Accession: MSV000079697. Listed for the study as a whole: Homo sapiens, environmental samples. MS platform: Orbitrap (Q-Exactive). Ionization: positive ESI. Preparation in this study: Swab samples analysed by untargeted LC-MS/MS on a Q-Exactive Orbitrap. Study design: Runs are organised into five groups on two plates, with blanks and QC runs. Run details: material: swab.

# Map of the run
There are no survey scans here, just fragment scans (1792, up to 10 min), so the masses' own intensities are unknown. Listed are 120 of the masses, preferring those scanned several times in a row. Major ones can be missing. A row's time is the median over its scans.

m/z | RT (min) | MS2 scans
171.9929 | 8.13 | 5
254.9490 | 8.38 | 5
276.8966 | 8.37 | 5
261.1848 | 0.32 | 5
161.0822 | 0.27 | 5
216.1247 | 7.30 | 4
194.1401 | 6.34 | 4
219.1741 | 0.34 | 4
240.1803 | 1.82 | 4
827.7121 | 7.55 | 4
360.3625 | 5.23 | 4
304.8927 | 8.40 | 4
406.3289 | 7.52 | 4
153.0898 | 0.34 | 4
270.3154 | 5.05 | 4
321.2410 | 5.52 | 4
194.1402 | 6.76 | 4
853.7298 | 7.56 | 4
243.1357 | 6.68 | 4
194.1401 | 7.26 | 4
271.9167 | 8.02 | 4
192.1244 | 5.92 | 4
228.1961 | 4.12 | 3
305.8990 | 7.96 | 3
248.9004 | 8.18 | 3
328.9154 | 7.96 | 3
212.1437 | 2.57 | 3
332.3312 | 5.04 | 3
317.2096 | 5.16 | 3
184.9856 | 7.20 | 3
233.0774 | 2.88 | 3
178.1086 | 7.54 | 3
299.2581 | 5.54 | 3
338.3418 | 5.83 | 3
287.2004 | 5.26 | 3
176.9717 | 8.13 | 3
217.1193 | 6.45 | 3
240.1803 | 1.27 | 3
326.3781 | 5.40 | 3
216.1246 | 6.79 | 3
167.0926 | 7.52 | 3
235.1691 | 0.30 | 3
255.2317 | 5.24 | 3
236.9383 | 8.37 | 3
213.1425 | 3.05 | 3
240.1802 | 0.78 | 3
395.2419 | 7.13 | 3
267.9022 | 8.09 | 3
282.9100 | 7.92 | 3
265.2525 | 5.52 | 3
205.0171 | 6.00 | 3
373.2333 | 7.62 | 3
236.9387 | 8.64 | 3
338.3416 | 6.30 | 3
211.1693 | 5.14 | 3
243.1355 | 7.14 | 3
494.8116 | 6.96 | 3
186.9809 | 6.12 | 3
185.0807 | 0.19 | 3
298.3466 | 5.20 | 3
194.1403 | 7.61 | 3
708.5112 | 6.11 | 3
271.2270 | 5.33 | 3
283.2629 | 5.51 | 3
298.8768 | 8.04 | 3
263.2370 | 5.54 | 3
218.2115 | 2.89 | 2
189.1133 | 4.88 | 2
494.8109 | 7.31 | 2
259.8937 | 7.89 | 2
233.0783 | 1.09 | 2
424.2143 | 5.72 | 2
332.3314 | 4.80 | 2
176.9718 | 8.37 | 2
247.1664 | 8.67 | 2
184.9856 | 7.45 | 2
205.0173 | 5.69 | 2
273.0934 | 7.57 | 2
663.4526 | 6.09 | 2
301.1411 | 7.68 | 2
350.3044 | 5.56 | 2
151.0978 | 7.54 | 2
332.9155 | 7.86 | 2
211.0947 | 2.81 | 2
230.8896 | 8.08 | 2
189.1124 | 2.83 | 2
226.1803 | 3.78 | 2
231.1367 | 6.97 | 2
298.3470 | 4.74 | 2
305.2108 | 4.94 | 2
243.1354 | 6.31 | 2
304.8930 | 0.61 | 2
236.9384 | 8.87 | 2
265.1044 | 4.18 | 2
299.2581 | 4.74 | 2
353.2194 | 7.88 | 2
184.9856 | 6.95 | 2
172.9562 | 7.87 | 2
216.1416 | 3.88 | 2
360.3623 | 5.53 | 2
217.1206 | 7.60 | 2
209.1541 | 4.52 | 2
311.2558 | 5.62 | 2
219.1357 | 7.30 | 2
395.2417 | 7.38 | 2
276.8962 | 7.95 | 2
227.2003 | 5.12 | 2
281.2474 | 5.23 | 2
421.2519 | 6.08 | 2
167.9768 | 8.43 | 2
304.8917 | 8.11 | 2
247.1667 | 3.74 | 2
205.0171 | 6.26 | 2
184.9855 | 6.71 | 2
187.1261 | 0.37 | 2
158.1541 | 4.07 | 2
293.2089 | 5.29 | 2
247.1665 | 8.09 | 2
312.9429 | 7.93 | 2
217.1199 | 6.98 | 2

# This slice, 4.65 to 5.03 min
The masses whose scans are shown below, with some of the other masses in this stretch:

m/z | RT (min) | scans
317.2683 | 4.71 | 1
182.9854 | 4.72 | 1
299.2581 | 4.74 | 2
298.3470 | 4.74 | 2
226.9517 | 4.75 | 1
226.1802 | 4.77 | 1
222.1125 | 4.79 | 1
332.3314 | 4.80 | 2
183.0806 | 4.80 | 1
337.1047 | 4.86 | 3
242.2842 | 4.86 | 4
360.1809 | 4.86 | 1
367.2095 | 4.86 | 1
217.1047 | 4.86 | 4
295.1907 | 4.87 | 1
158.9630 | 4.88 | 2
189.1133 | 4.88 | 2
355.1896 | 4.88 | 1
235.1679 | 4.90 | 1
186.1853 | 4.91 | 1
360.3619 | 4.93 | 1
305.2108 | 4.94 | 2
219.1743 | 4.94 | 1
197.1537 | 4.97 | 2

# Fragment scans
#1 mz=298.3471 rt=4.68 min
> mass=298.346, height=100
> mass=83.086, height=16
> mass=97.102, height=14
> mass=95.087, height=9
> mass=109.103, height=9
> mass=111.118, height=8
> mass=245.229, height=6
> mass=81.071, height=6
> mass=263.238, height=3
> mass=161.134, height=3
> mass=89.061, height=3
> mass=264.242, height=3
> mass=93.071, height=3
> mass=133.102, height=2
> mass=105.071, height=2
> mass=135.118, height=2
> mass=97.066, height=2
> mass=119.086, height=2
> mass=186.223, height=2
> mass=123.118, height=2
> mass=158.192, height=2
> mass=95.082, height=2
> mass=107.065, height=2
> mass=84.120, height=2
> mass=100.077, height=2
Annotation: Ion formula probably C20H44N+.

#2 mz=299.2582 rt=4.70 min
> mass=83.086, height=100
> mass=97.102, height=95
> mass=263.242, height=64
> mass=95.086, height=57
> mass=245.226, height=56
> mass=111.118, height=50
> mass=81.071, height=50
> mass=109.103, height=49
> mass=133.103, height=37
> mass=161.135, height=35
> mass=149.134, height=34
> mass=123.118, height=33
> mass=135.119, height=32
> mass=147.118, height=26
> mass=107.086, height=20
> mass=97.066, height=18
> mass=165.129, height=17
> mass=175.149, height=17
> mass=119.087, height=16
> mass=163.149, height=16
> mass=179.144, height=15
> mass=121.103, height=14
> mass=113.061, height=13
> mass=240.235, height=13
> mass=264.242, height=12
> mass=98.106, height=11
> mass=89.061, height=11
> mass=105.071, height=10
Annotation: Ion formula probably C18H35O3+. This scan alone may not settle the call.

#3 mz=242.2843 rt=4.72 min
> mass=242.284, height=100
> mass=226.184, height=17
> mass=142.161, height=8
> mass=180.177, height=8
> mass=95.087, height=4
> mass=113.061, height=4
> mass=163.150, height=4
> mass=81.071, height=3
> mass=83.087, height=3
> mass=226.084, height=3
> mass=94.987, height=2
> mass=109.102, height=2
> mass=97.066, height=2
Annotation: Ion formula probably C16H36N+. This scan alone may not settle the call.

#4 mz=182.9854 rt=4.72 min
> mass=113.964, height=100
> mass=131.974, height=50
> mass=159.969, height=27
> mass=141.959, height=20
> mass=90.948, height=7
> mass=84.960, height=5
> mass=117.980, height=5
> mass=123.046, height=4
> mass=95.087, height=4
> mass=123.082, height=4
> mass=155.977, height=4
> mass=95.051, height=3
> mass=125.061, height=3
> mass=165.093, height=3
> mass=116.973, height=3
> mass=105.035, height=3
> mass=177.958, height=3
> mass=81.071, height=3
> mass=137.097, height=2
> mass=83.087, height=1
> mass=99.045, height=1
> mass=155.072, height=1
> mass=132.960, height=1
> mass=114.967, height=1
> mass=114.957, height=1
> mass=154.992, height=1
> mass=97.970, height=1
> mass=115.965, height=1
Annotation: Reads as inorganic or metal-containing ion.

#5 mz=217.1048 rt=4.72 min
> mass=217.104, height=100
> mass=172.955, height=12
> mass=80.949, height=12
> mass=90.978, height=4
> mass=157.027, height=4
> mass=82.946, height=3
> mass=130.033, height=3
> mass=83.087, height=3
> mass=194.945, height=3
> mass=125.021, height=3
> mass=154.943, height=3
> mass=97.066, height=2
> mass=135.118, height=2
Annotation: Reads as inorganic or metal-containing ion.

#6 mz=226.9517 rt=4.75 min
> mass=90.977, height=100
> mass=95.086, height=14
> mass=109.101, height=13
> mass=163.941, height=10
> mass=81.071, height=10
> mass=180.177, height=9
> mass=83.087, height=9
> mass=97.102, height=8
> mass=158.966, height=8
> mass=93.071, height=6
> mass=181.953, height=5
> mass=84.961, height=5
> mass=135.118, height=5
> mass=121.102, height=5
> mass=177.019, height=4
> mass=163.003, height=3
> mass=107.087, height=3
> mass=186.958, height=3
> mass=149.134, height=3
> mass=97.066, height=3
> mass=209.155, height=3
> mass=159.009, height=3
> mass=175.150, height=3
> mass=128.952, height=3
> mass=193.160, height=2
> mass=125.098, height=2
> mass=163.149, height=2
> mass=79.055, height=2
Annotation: Reads as salt cluster ion. This scan alone may not settle the call.

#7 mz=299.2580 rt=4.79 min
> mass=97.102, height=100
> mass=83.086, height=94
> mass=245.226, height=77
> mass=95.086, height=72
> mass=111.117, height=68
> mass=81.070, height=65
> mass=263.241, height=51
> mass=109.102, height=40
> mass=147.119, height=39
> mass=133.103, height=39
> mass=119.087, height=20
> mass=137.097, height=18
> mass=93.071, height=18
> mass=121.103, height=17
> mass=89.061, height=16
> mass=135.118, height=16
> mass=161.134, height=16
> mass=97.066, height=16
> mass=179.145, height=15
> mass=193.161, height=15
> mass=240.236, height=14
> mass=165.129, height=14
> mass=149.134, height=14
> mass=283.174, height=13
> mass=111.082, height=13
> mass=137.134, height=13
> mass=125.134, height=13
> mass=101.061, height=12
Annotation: Ion C18H35O3+, likely [M+H]+ of C18H34O3; structure open.
Chance of each structure for C18H34O3 [M+H]+:
- FA 18:1+1O, CCCCCCCCC1OC1CCCCCCCC(=O)O: 0.30
- 10-Oxooctadecanoic acid, CCCCCCCCC(=O)CCCCCCCCC(=O)O: 0.05
- 12-Oxooctadecanoic acid, CCCCCCC(=O)CCCCCCCCCCC(=O)O: 0.04
- not listed: 0.61
Peaks:
- 81.070 = C6H9+
- 83.086 = C6H11+
- 93.071 = C7H9+
- 95.086 = C7H11+
- 97.066 = C6H9O+
- 97.102 = C7H13+
- 111.082 = C7H11O+
- 111.117 = C8H15+
- 119.087 = C9H11+
- 125.134 = C9H17+
- 135.118 = C10H15+
- 137.097 = C9H13O+
- 149.134 = C11H17+
- 161.134 = C12H17+
- 245.226 = C18H29+

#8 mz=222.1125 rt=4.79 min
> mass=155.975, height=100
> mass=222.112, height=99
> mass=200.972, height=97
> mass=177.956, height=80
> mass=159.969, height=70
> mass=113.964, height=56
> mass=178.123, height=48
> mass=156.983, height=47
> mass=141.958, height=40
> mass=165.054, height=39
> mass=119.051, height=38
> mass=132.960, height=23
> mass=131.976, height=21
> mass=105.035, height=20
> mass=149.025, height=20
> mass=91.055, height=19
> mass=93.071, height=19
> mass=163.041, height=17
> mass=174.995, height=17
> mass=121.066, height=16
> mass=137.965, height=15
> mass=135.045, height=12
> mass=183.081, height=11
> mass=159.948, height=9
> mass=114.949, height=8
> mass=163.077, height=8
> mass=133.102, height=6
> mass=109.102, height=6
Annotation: The ion is C12H16NO3+. This scan alone may not settle the call. Much of the strong signal is not assigned to this ion.

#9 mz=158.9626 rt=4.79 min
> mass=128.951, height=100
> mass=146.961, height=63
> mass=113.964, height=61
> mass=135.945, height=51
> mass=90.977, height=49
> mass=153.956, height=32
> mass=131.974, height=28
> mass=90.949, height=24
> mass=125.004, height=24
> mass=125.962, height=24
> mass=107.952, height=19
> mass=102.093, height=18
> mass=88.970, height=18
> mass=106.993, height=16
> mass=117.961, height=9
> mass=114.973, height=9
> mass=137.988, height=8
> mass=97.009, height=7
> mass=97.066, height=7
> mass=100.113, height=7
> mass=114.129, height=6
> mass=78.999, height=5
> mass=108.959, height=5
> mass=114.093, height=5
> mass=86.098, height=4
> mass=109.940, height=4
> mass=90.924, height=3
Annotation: Reads as salt cluster ion.

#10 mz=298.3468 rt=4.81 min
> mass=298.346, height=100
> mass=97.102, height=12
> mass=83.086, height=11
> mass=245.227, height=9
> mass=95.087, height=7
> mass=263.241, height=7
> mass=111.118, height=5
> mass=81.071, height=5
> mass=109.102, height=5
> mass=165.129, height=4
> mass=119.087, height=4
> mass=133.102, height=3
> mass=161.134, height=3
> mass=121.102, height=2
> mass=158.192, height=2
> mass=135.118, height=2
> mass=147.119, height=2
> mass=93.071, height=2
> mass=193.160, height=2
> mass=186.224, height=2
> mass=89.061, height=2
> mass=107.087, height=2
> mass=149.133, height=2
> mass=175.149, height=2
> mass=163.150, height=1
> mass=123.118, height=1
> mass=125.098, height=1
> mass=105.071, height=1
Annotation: Ion formula probably C20H44N+.

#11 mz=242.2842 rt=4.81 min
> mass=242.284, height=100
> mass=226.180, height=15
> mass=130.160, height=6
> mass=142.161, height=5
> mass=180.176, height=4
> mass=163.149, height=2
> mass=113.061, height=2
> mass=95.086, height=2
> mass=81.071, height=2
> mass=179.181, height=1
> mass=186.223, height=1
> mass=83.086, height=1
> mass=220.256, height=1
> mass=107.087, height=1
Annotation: The ion is C16H36N+. This scan alone may not settle the call.

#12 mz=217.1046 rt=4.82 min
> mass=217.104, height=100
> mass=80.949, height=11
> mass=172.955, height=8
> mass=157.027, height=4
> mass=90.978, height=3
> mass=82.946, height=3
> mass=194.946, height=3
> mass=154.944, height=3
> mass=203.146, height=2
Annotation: Reads as inorganic or metal-containing ion.

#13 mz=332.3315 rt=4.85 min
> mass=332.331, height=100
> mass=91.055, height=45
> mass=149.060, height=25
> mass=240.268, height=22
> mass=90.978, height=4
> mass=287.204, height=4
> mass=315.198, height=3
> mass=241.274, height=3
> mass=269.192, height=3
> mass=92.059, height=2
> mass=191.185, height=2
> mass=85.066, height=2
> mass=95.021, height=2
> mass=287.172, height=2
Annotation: The ion is C23H42N+.

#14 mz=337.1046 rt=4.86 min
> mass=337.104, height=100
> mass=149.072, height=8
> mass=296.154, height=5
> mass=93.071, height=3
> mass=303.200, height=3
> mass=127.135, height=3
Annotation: The ion is C18H18NaO5+. This ion alone may not settle the call.

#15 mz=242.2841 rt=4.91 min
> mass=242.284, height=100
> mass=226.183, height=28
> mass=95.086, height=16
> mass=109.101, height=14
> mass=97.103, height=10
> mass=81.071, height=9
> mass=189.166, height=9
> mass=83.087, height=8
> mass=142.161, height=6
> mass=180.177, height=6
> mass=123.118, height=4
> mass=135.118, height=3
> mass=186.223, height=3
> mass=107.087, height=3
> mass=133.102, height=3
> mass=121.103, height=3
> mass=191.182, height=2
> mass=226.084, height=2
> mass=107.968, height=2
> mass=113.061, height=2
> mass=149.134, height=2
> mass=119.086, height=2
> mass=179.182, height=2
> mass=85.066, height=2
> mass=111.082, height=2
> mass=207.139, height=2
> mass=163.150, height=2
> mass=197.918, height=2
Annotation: Ion formula probably C16H36N+.

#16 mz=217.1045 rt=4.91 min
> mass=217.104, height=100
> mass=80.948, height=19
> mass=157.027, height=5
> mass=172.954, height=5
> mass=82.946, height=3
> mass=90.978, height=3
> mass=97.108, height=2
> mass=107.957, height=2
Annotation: Reads as inorganic or metal-containing ion.

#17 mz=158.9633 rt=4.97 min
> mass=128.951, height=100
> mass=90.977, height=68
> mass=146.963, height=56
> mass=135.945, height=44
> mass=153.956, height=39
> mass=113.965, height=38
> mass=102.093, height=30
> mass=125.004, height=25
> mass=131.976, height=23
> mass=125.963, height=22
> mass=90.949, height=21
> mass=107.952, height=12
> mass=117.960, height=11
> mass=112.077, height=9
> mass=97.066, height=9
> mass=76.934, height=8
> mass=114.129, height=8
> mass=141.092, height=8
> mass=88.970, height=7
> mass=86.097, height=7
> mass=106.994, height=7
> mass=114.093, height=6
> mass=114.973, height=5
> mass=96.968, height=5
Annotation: Reads as salt cluster ion.

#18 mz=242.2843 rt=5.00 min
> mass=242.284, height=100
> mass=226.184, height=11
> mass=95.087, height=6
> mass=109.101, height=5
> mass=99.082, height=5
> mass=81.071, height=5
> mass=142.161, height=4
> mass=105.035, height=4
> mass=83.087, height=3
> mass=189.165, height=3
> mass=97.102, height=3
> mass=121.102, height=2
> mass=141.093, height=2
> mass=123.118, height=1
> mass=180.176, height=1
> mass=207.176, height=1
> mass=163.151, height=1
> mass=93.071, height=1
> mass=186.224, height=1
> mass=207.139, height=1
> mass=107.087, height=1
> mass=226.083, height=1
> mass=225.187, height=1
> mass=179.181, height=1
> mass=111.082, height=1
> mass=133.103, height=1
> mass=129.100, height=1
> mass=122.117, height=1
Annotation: Ion formula probably C16H36N+.

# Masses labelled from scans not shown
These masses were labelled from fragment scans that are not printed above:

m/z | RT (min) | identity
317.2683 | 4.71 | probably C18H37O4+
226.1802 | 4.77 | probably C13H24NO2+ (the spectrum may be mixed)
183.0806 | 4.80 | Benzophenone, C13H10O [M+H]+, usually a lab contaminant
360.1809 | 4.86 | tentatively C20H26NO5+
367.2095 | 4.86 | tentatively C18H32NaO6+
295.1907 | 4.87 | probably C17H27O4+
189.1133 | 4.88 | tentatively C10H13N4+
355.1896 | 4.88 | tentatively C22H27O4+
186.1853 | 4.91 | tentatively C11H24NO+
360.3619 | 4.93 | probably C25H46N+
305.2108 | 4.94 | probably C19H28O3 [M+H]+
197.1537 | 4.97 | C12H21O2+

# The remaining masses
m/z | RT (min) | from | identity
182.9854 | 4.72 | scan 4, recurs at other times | probably an inorganic or metal-containing ion (perhaps background, or a peak's tail)
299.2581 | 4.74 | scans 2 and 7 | probably C18H34O3 [M+H]+
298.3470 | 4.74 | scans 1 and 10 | tentatively C20H44N+
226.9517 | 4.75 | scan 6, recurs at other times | probably a salt cluster ion (perhaps background, or a peak's tail)
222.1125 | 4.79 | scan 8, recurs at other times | probably C12H16NO3+ (the spectrum may be mixed) (perhaps background, or a peak's tail)
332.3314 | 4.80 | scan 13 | probably C23H42N+
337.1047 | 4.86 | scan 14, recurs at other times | probably C18H18NaO5+ (perhaps background, or a peak's tail)
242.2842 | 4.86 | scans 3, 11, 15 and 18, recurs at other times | tentatively C16H36N+ (perhaps background, or a peak's tail)
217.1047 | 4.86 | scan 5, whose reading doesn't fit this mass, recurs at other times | unassigned (perhaps background, or a peak's tail)
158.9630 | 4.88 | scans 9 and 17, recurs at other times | probably a salt cluster ion (perhaps background, or a peak's tail)
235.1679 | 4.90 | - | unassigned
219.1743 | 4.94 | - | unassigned